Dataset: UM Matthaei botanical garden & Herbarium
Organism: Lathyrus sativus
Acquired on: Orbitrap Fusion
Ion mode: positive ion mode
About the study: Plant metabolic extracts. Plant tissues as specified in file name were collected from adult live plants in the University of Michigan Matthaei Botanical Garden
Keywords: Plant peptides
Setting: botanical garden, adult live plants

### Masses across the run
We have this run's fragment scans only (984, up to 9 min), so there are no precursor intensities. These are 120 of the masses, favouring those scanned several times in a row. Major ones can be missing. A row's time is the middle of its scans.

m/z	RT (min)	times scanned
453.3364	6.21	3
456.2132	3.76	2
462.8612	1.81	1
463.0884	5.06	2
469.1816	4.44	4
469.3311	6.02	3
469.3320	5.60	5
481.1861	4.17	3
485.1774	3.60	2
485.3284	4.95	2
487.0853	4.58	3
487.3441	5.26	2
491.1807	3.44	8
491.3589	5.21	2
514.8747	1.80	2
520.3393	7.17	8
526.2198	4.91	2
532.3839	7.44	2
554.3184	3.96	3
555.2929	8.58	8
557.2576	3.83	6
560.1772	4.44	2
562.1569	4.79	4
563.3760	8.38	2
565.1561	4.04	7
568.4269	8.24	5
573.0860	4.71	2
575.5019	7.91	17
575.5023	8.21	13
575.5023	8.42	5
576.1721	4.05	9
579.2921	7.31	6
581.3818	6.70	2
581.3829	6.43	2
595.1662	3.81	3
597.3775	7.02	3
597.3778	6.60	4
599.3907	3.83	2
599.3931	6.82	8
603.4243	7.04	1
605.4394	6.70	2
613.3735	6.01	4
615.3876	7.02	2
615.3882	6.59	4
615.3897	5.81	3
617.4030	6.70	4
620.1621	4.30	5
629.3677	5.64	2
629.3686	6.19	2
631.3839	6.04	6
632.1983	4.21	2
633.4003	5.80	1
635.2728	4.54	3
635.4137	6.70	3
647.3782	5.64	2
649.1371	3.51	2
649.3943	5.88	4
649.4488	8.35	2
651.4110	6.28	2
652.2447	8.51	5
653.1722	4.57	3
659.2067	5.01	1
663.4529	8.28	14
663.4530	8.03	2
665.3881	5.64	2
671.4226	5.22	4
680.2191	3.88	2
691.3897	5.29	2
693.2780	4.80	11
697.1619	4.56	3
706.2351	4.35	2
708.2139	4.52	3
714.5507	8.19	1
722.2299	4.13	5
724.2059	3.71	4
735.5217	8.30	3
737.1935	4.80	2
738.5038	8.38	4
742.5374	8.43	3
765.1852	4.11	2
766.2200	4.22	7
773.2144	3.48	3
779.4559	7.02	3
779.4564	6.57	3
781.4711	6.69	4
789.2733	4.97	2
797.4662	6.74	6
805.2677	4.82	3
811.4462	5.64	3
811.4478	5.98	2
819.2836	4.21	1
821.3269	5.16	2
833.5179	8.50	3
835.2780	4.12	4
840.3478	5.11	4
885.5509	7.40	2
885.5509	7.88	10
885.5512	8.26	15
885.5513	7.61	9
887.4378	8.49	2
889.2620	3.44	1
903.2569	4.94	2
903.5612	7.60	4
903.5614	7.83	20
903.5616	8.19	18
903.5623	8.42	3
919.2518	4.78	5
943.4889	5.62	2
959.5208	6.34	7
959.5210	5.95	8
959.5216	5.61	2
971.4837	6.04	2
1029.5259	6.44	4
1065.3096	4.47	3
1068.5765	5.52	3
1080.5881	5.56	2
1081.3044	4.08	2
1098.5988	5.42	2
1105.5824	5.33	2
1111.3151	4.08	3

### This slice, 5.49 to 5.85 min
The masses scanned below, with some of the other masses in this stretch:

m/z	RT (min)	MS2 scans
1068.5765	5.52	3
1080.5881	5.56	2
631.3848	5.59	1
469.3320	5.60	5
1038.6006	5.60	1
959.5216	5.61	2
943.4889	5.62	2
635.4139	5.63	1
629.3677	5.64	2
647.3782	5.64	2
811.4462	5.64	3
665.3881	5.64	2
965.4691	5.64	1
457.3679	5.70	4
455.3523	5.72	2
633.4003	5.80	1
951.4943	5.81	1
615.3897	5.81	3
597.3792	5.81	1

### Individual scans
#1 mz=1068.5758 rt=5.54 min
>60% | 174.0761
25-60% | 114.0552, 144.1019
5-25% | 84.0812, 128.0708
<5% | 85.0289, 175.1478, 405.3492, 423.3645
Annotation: Best ion formula, uncertain: C54H86NO20+. This ion alone may not settle the call. (p = 0.76).
Peak assignments: 84.0812 C5H10N+; 114.0552 C5H8NO2+; 128.0708 C6H10NO2+; 144.1019 C7H14NO2+; 174.0761 C7H12NO4+

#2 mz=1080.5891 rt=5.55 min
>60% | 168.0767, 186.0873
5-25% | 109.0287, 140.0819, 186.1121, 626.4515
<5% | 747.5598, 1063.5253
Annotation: By mass alone: 168.0767 C7H10N3O2+, 140.0819 C6H10N3O+.

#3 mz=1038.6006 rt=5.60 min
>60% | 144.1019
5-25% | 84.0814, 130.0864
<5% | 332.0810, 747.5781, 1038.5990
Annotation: Best ion formula, uncertain: C56H80N9O10+. This ion alone may not settle the call. (p = 0.66).
Peak assignments: 84.0814 C5H10N+; 130.0864 C6H12NO2+; 144.1019 C7H14NO2+; 1038.5990 precursor

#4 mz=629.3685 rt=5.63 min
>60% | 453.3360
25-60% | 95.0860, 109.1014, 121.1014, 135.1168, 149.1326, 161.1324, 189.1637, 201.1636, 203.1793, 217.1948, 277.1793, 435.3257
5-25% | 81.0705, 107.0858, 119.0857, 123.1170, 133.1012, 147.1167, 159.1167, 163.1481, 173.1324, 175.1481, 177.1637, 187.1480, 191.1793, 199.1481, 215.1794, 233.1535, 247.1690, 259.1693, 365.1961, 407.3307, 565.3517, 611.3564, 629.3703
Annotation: Composition C36H53O9+; not identified further. (p = 0.97).
Peak assignments: 81.0705 C6H9+; 95.0860 C7H11+; 107.0858 C8H11+; 109.1014 C8H13+; 119.0857 C9H11+; 121.1014 C9H13+; 123.1170 C9H15+; 133.1012 C10H13+; 135.1168 C10H15+; 147.1167 C11H15+; 149.1326 C11H17+; 159.1167 C12H15+; 161.1324 C12H17+; 163.1481 C12H19+; 173.1324 C13H17+; 175.1481 C13H19+; 177.1637 C13H21+; 187.1480 C14H19+; 189.1637 C14H21+; 191.1793 C14H23+; 199.1481 C15H19+; 201.1636 C15H21+; 203.1793 C15H23+; 215.1794 C16H23+; 217.1948 C16H25+; 233.1535 C15H21O2+; 247.1690 C16H23O2+; 259.1693 C17H23O2+; 277.1793 C17H25O3+; 365.1961 C20H29O6+; 407.3307 C29H43O+; 435.3257 C30H43O2+; 453.3360 C30H45O3+; 565.3517 C35H49O6+ (loss of CH2O2 + H2O); 611.3564 C36H51O8+ (loss of H2O); 629.3703 precursor

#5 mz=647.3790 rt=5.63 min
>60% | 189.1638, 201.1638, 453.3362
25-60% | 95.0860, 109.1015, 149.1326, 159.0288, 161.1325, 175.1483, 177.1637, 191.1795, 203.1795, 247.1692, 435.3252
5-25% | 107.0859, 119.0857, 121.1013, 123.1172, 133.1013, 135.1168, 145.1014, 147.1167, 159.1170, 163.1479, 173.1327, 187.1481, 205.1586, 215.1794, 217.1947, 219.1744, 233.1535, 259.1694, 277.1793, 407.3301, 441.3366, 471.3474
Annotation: Composition C36H55O10+; not identified further. (p = 1.00).
Peak assignments: 95.0860 C7H11+; 107.0859 C8H11+; 109.1015 C8H13+; 119.0857 C9H11+; 121.1013 C9H13+; 123.1172 C9H15+; 133.1013 C10H13+; 135.1168 C10H15+; 145.1014 C11H13+; 147.1167 C11H15+; 149.1326 C11H17+; 159.0288 C6H7O5+; 159.1170 C12H15+; 161.1325 C12H17+; 163.1479 C12H19+; 173.1327 C13H17+; 175.1483 C13H19+; 177.1637 C13H21+; 187.1481 C14H19+; 189.1638 C14H21+; 191.1795 C14H23+; 201.1638 C15H21+; 203.1795 C15H23+; 205.1586 C14H21O+; 215.1794 C16H23+; 217.1947 C16H25+; 219.1744 C15H23O+; 233.1535 C15H21O2+; 247.1692 C16H23O2+; 259.1694 C17H23O2+; 277.1793 C17H25O3+; 407.3301 C29H43O+; 435.3252 C30H43O2+; 441.3366 C29H45O3+; 453.3362 C30H45O3+; 471.3474 C30H47O4+

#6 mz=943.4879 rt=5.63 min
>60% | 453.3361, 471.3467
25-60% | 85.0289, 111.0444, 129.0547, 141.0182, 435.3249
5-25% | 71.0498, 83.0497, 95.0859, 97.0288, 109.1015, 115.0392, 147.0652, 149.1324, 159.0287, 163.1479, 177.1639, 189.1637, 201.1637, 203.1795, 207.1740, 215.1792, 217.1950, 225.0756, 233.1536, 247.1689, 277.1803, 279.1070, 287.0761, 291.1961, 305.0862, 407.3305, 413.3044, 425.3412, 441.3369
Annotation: Composition C47H75O19+; not identified further. (p = 1.00).
Peak assignments: 71.0498 C4H7O+; 83.0497 C5H7O+; 85.0289 C4H5O2+; 95.0859 C7H11+; 97.0288 C5H5O2+; 109.1015 C8H13+; 111.0444 C6H7O2+; 115.0392 C5H7O3+; 129.0547 C6H9O3+; 141.0182 C6H5O4+; 147.0652 C6H11O4+; 149.1324 C11H17+; 159.0287 C6H7O5+; 163.1479 C12H19+; 177.1639 C13H21+; 189.1637 C14H21+; 201.1637 C15H21+; 203.1795 C15H23+; 207.1740 C14H23O+; 215.1792 C16H23+; 217.1950 C16H25+; 225.0756 C11H13O5+; 233.1536 C15H21O2+; 247.1689 C16H23O2+; 277.1803 C17H25O3+; 279.1070 C11H19O8+; 287.0761 C12H15O8+; 291.1961 C18H27O3+; 305.0862 C12H17O9+; 407.3305 C29H43O+; 413.3044 C27H41O3+; 425.3412 C29H45O2+; 435.3249 C30H43O2+; 441.3369 C29H45O3+; 453.3361 C30H45O3+; 471.3467 C30H47O4+

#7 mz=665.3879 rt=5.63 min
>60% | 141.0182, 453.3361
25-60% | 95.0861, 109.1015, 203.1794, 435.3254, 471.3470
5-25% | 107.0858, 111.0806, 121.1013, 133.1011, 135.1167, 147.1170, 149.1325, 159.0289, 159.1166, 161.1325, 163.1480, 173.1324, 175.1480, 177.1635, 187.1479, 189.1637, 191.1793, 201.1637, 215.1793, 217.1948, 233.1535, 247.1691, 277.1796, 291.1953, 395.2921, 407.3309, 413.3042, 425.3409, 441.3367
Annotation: C36H57O11+; most likely C36H56O11 as [M+H]+. No structure assigned. (p = 0.94).
Peak assignments: 95.0861 C7H11+; 107.0858 C8H11+; 109.1015 C8H13+; 111.0806 C7H11O+; 121.1013 C9H13+; 133.1011 C10H13+; 135.1167 C10H15+; 141.0182 C6H5O4+; 147.1170 C11H15+; 149.1325 C11H17+; 159.0289 C6H7O5+; 159.1166 C12H15+; 161.1325 C12H17+; 163.1480 C12H19+; 173.1324 C13H17+; 175.1480 C13H19+; 177.1635 C13H21+; 187.1479 C14H19+; 189.1637 C14H21+; 191.1793 C14H23+; 201.1637 C15H21+; 203.1794 C15H23+; 215.1793 C16H23+; 217.1948 C16H25+; 233.1535 C15H21O2+; 247.1691 C16H23O2+; 277.1796 C17H25O3+; 291.1953 C18H27O3+; 407.3309 C29H43O+; 413.3042 C27H41O3+; 425.3409 C29H45O2+; 435.3254 C30H43O2+; 441.3367 C29H45O3+; 453.3361 C30H45O3+; 471.3470 C30H47O4+

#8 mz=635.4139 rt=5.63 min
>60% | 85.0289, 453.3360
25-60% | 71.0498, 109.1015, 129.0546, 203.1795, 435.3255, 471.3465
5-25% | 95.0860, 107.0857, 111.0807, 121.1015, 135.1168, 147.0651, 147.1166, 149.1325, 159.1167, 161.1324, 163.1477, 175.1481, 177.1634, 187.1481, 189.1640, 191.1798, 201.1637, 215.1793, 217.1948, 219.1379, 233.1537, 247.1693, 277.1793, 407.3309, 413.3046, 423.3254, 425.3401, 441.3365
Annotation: C36H59O9+; most likely C36H58O9 as [M+H]+. No structure assigned. (p = 0.89).
Ranked candidates for C36H58O9 [M+H]+: CC1OC(OC2C(O)CC3(C)C(CCC4(C)C3CC=C3C5CC(C)(C)CCC5(C(=O)O)CCC34C)C2(C)CO)C(O)C(O)C1O (in silico) 11%; something else 89%
Peak assignments: 71.0498 C4H7O+; 85.0289 C4H5O2+; 95.0860 C7H11+; 107.0857 C8H11+; 109.1015 C8H13+; 111.0807 C7H11O+; 121.1015 C9H13+; 129.0546 C6H9O3+; 135.1168 C10H15+; 147.0651 C6H11O4+; 147.1166 C11H15+; 149.1325 C11H17+; 159.1167 C12H15+; 161.1324 C12H17+; 163.1477 C12H19+; 175.1481 C13H19+; 177.1634 C13H21+; 187.1481 C14H19+; 189.1640 C14H21+; 191.1798 C14H23+; 201.1637 C15H21+; 203.1795 C15H23+; 215.1793 C16H23+; 217.1948 C16H25+; 219.1379 C14H19O2+; 233.1537 C15H21O2+; 247.1693 C16H23O2+; 277.1793 C17H25O3+; 407.3309 C29H43O+; 413.3046 C27H41O3+; 423.3254 C29H43O2+; 441.3365 C29H45O3+; 453.3360 C30H45O3+; 471.3465 C30H47O4+

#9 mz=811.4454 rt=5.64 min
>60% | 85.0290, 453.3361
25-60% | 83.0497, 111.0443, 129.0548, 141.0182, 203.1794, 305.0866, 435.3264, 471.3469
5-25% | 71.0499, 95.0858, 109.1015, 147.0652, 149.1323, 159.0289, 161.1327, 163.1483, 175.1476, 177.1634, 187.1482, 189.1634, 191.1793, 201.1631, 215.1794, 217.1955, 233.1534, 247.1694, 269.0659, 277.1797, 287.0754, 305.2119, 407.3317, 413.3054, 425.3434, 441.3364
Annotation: C42H67O15+; most likely C42H66O15 as [M+H]+. No structure assigned. (p = 0.99).
Peak assignments: 71.0499 C4H7O+; 83.0497 C5H7O+; 85.0290 C4H5O2+; 95.0858 C7H11+; 109.1015 C8H13+; 111.0443 C6H7O2+; 129.0548 C6H9O3+; 141.0182 C6H5O4+; 147.0652 C6H11O4+; 149.1323 C11H17+; 159.0289 C6H7O5+; 161.1327 C12H17+; 163.1483 C12H19+; 177.1634 C13H21+; 187.1482 C14H19+; 189.1634 C14H21+; 191.1793 C14H23+; 203.1794 C15H23+; 215.1794 C16H23+; 217.1955 C16H25+; 233.1534 C15H21O2+; 247.1694 C16H23O2+; 269.0659 C12H13O7+; 277.1797 C17H25O3+; 287.0754 C12H15O8+; 305.0866 C12H17O9+; 305.2119 C19H29O3+; 407.3317 C29H43O+; 413.3054 C27H41O3+; 425.3434 C29H45O2+; 435.3264 C30H43O2+; 441.3364 C29H45O3+; 453.3361 C30H45O3+; 471.3469 C30H47O4+

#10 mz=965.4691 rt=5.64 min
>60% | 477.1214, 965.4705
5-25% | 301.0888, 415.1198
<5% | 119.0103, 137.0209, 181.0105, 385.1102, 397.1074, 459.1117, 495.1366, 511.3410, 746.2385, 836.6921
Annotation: C47H74NaO19+; most likely C47H74O19 as [M+Na]+. No structure assigned. (p = 0.93).
Peak assignments: 301.0888 C11H18NaO8+; 965.4705 precursor

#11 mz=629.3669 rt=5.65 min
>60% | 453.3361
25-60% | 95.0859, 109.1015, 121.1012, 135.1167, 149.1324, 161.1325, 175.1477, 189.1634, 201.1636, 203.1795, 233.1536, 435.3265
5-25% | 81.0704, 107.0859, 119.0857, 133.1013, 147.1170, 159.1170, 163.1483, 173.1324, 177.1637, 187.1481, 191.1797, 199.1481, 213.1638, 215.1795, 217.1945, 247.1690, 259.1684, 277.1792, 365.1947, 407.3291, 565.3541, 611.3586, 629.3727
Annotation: Elutes with scan 7, and the two masses fit one molecule, C36H56O11, as [M+H]+ there and [M+H-2H2O]+ here. So this ion is probably C36H53O9+.
Peak assignments: 81.0704 C6H9+; 95.0859 C7H11+; 107.0859 C8H11+; 109.1015 C8H13+; 119.0857 C9H11+; 121.1012 C9H13+; 133.1013 C10H13+; 135.1167 C10H15+; 147.1170 C11H15+; 149.1324 C11H17+; 159.1170 C12H15+; 161.1325 C12H17+; 163.1483 C12H19+; 173.1324 C13H17+; 175.1477 C13H19+; 177.1637 C13H21+; 187.1481 C14H19+; 189.1634 C14H21+; 191.1797 C14H23+; 199.1481 C15H19+; 201.1636 C15H21+; 203.1795 C15H23+; 213.1638 C16H21+; 215.1795 C16H23+; 217.1945 C16H25+; 233.1536 C15H21O2+; 247.1690 C16H23O2+; 277.1792 C17H25O3+; 435.3265 C30H43O2+; 453.3361 C30H45O3+; 565.3541 C35H49O6+ (loss of CH2O2 + H2O); 611.3586 C36H51O8+ (loss of H2O); 629.3727 precursor

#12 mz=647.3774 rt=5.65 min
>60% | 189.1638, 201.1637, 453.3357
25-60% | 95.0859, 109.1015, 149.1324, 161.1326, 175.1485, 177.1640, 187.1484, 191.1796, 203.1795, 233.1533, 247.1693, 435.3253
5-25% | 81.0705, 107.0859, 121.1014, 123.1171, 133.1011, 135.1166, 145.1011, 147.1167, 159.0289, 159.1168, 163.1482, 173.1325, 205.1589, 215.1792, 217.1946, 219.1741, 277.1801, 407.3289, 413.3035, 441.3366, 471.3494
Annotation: Comes out with scan 7, and the two masses fit one molecule, C36H56O11, as [M+H]+ there and [M+H-H2O]+ here. The ion is then C36H55O10+.
Peak assignments: 81.0705 C6H9+; 95.0859 C7H11+; 107.0859 C8H11+; 109.1015 C8H13+; 121.1014 C9H13+; 123.1171 C9H15+; 133.1011 C10H13+; 135.1166 C10H15+; 145.1011 C11H13+; 147.1167 C11H15+; 149.1324 C11H17+; 159.0289 C6H7O5+; 159.1168 C12H15+; 161.1326 C12H17+; 163.1482 C12H19+; 173.1325 C13H17+; 175.1485 C13H19+; 177.1640 C13H21+; 187.1484 C14H19+; 189.1638 C14H21+; 191.1796 C14H23+; 201.1637 C15H21+; 203.1795 C15H23+; 205.1589 C14H21O+; 215.1792 C16H23+; 217.1946 C16H25+; 219.1741 C15H23O+; 233.1533 C15H21O2+; 247.1693 C16H23O2+; 277.1801 C17H25O3+; 435.3253 C30H43O2+; 441.3366 C29H45O3+; 453.3357 C30H45O3+; 471.3494 C30H47O4+

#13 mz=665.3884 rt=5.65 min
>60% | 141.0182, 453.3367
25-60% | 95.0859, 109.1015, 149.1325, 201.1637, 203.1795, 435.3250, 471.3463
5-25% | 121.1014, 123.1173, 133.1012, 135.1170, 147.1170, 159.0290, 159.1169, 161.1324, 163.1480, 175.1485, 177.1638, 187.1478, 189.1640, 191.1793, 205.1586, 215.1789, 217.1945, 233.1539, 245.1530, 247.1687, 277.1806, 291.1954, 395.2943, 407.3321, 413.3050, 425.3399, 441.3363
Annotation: C36H57O11+; most likely C36H56O11 as [M+H]+. No structure assigned. (p = 0.94).
Peak assignments: 95.0859 C7H11+; 109.1015 C8H13+; 121.1014 C9H13+; 123.1173 C9H15+; 133.1012 C10H13+; 135.1170 C10H15+; 141.0182 C6H5O4+; 147.1170 C11H15+; 149.1325 C11H17+; 159.0290 C6H7O5+; 159.1169 C12H15+; 161.1324 C12H17+; 163.1480 C12H19+; 175.1485 C13H19+; 177.1638 C13H21+; 187.1478 C14H19+; 189.1640 C14H21+; 191.1793 C14H23+; 201.1637 C15H21+; 203.1795 C15H23+; 205.1586 C14H21O+; 215.1789 C16H23+; 217.1945 C16H25+; 233.1539 C15H21O2+; 245.1530 C16H21O2+; 247.1687 C16H23O2+; 277.1806 C17H25O3+; 291.1954 C18H27O3+; 395.2943 C27H39O2+; 407.3321 C29H43O+; 413.3050 C27H41O3+; 435.3250 C30H43O2+; 441.3363 C29H45O3+; 453.3367 C30H45O3+; 471.3463 C30H47O4+

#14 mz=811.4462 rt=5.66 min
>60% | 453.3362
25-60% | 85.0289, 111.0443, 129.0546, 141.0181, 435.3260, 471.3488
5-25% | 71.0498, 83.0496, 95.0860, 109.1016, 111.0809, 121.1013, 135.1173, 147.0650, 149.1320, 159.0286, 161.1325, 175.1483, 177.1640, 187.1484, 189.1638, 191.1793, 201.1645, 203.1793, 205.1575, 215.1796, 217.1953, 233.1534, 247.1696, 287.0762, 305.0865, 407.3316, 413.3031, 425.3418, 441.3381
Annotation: C42H67O15+; most likely C42H66O15 as [M+H]+. No structure assigned. (p = 0.99).
Peak assignments: 71.0498 C4H7O+; 83.0496 C5H7O+; 85.0289 C4H5O2+; 95.0860 C7H11+; 109.1016 C8H13+; 111.0443 C6H7O2+; 111.0809 C7H11O+; 121.1013 C9H13+; 129.0546 C6H9O3+; 135.1173 C10H15+; 141.0181 C6H5O4+; 147.0650 C6H11O4+; 149.1320 C11H17+; 159.0286 C6H7O5+; 161.1325 C12H17+; 175.1483 C13H19+; 177.1640 C13H21+; 187.1484 C14H19+; 189.1638 C14H21+; 191.1793 C14H23+; 201.1645 C15H21+; 203.1793 C15H23+; 215.1796 C16H23+; 217.1953 C16H25+; 233.1534 C15H21O2+; 247.1696 C16H23O2+; 287.0762 C12H15O8+; 305.0865 C12H17O9+; 407.3316 C29H43O+; 425.3418 C29H45O2+; 435.3260 C30H43O2+; 441.3381 C29H45O3+; 453.3362 C30H45O3+; 471.3488 C30H47O4+

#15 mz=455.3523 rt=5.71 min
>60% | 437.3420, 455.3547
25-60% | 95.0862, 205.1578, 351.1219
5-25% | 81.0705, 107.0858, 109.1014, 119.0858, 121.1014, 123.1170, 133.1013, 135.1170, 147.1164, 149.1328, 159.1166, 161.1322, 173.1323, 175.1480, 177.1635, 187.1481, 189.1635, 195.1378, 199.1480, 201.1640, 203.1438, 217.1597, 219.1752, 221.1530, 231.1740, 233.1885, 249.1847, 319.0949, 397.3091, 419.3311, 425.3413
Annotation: Composition C30H47O3+; not identified further. (p = 0.99).
Peak assignments: 81.0705 C6H9+; 95.0862 C7H11+; 107.0858 C8H11+; 109.1014 C8H13+; 119.0858 C9H11+; 121.1014 C9H13+; 123.1170 C9H15+; 133.1013 C10H13+; 135.1170 C10H15+; 147.1164 C11H15+; 149.1328 C11H17+; 159.1166 C12H15+; 161.1322 C12H17+; 173.1323 C13H17+; 175.1480 C13H19+; 177.1635 C13H21+; 187.1481 C14H19+; 189.1635 C14H21+; 195.1378 C12H19O2+; 199.1480 C15H19+; 201.1640 C15H21+; 203.1438 C14H19O+; 217.1597 C15H21O+; 219.1752 C15H23O+; 221.1530 C14H21O2+; 231.1740 C16H23O+; 249.1847 C16H25O2+; 397.3091 C27H41O2+ (loss of C3H6O); 419.3311 C30H43O+ (loss of 2 H2O); 425.3413 C29H45O2+ (loss of CH2O); 437.3420 C30H45O2+ (loss of H2O); 455.3547 precursor

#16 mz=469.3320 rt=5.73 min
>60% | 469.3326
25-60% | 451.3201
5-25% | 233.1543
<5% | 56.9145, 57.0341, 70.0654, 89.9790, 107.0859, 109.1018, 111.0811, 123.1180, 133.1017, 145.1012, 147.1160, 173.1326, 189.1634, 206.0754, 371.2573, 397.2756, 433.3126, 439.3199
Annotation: Composition C30H45O4+; not identified further. (p = 0.99).
Peak assignments: 57.0341 C3H5O+; 107.0859 C8H11+; 109.1018 C8H13+; 111.0811 C7H11O+; 123.1180 C9H15+; 133.1017 C10H13+; 145.1012 C11H13+; 173.1326 C13H17+; 189.1634 C14H21+; 233.1543 C15H21O2+; 371.2573 C24H35O3+ (loss of C6H10O); 397.2756 C26H37O3+ (loss of C4H8O); 433.3126 C30H41O2+ (loss of 2 H2O); 439.3199 C29H43O3+ (loss of CH2O); 451.3201 C30H43O3+ (loss of H2O); 469.3326 precursor

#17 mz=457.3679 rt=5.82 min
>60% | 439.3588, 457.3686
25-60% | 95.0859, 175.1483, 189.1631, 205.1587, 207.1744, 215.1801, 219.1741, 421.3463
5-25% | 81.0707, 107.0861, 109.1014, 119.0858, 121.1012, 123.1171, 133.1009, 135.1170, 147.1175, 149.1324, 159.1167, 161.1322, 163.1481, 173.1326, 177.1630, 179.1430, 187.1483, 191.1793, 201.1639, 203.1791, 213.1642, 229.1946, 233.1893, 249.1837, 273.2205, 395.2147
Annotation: Composition C30H49O3+; not identified further. (p = 1.00).
Peak assignments: 81.0707 C6H9+; 95.0859 C7H11+; 107.0861 C8H11+; 109.1014 C8H13+; 119.0858 C9H11+; 121.1012 C9H13+; 123.1171 C9H15+; 133.1009 C10H13+; 135.1170 C10H15+; 147.1175 C11H15+; 149.1324 C11H17+; 159.1167 C12H15+; 161.1322 C12H17+; 163.1481 C12H19+; 173.1326 C13H17+; 175.1483 C13H19+; 179.1430 C12H19O+; 187.1483 C14H19+; 191.1793 C14H23+; 201.1639 C15H21+; 203.1791 C15H23+; 205.1587 C14H21O+; 207.1744 C14H23O+; 213.1642 C16H21+; 215.1801 C16H23+; 219.1741 C15H23O+; 229.1946 C17H25+; 233.1893 C16H25O+; 273.2205 C19H29O+; 421.3463 C30H45O+ (loss of 2 H2O); 439.3588 C30H47O2+ (loss of H2O); 457.3686 precursor

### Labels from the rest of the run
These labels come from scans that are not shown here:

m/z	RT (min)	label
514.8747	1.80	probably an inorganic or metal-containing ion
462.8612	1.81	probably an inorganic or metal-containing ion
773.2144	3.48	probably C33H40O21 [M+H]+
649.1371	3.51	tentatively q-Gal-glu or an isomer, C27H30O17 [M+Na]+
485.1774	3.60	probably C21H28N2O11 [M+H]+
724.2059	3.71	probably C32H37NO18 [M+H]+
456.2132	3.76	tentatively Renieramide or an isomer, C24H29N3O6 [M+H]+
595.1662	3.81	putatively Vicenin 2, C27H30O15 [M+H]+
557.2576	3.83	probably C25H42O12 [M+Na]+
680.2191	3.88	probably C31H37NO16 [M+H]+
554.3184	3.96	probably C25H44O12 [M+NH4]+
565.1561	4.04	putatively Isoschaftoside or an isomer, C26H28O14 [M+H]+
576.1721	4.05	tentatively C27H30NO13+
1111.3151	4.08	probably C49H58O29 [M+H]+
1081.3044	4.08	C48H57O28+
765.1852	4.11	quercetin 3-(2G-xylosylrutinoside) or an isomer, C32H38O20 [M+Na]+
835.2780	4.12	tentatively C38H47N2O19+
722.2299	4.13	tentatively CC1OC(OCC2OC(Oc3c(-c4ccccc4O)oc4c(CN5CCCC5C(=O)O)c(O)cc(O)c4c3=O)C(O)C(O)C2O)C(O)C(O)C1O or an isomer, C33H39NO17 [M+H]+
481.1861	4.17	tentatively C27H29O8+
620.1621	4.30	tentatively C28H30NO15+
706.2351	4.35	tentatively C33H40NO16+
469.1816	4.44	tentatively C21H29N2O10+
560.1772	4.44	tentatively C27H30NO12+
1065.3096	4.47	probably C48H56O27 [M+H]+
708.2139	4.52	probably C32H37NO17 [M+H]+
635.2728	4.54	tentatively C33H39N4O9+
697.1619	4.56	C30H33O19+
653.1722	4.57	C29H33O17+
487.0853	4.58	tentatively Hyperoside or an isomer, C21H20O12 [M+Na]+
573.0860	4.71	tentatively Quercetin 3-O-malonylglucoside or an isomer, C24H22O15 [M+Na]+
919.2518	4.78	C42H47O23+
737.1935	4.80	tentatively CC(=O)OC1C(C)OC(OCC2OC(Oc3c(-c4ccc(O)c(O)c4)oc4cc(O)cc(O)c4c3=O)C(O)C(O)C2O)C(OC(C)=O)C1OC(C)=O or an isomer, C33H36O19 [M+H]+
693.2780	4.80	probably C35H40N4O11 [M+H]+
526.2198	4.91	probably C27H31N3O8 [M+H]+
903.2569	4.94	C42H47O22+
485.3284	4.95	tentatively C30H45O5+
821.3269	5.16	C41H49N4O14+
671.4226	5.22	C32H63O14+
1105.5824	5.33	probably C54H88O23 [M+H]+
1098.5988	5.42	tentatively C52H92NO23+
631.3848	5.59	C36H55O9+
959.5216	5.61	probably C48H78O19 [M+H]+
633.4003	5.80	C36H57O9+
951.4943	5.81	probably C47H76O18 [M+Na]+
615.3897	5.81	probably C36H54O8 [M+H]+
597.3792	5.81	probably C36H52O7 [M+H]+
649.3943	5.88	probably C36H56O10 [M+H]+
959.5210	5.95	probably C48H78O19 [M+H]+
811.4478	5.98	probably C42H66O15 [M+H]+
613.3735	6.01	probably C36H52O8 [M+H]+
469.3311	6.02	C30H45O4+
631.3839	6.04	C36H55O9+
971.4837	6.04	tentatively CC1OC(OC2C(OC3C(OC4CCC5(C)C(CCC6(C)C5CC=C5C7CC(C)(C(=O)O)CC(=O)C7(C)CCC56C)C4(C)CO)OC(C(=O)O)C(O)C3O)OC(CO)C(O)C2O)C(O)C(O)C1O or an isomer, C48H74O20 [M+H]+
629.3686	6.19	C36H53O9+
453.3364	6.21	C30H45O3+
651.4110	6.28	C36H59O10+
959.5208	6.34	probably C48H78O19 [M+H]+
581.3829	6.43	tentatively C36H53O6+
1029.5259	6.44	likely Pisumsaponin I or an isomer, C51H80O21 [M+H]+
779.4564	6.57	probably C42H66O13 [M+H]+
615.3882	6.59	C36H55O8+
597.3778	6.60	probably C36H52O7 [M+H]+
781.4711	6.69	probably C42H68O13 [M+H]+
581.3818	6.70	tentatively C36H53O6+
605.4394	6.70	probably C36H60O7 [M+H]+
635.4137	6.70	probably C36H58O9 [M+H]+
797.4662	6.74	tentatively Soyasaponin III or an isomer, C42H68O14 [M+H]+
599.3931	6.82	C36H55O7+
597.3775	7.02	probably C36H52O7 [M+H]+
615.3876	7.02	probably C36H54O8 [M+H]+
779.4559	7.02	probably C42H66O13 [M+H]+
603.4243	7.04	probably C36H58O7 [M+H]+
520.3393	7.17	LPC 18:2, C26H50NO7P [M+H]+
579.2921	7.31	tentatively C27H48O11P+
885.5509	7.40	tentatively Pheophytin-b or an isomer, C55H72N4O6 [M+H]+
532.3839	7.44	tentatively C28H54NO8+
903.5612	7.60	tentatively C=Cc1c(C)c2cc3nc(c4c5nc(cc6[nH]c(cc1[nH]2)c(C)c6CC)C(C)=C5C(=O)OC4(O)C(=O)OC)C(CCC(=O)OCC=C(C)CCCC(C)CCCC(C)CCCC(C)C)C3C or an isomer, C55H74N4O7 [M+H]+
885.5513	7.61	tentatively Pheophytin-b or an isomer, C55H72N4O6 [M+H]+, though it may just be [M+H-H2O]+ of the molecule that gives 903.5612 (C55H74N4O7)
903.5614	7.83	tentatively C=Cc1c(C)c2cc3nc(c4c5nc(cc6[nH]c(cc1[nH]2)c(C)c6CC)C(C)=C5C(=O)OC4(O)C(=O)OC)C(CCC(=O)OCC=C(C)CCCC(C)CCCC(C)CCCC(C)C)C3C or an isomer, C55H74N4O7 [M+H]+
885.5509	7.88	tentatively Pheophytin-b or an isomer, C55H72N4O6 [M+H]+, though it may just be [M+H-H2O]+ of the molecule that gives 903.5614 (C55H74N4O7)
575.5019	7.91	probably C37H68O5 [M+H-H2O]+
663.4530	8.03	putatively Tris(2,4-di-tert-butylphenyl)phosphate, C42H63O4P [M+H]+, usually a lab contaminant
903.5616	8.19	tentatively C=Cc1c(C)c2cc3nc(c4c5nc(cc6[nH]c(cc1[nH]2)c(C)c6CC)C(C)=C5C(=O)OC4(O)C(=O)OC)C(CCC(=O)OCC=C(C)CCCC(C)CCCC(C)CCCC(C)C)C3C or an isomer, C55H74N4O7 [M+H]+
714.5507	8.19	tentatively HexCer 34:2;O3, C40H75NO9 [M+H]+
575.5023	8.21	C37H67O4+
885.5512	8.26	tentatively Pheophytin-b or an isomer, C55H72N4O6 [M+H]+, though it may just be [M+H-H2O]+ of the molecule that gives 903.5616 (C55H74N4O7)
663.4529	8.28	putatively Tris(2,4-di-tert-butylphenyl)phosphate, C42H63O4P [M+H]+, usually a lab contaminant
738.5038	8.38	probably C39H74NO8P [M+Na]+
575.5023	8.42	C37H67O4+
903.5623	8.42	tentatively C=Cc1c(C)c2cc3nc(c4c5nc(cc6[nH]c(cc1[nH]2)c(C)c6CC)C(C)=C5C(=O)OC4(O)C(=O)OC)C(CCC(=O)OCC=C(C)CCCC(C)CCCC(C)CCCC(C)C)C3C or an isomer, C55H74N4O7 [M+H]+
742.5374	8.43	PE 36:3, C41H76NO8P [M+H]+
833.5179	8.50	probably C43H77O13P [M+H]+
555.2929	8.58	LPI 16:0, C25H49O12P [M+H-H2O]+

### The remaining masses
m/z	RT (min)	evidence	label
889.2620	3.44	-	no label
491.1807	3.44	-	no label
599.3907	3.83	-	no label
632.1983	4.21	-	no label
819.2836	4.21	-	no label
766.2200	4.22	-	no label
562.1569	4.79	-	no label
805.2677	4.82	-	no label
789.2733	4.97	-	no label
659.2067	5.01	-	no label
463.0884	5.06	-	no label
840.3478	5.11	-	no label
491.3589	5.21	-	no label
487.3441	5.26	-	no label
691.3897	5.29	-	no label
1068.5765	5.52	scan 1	tentatively C54H86NO20+
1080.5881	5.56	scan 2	no label
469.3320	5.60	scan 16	C30H45O4+
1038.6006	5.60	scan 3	tentatively C56H80N9O10+
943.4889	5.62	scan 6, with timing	probably [M+H]+ of the molecule that gives 965.4691 (C47H74O19)
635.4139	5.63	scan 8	probably C36H58O9 [M+H]+
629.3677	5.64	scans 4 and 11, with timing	probably [M+H-2H2O]+ of the molecule that gives 665.3881 (C36H56O11)
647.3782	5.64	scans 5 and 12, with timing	probably [M+H-H2O]+ of the molecule that gives 665.3881 (C36H56O11)
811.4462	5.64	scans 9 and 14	probably C42H66O15 [M+H]+
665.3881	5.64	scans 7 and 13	probably C36H56O11 [M+H]+
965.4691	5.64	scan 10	probably C47H74O19 [M+Na]+
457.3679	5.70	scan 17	C30H49O3+
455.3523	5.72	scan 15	C30H47O3+
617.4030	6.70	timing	probably [M+H-H2O]+ of the molecule that gives 635.4137 (C36H58O9)
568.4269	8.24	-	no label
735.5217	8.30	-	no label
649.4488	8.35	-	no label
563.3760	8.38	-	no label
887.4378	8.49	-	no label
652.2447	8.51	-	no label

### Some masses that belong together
- At 5.64 min, 3 masses probably come from one molecule, C36H56O11: 665.3881 [M+H]+, 647.3782 [M+H-H2O]+ and 629.3677 [M+H-2H2O]+.
- At 5.64 min, 2 masses probably come from one molecule, C47H74O19: 965.4691 [M+Na]+ and 943.4889 [M+H]+.
- At 6.70 min, 2 masses probably come from one molecule, C36H58O9: 635.4137 [M+H]+ and 617.4030 [M+H-H2O]+.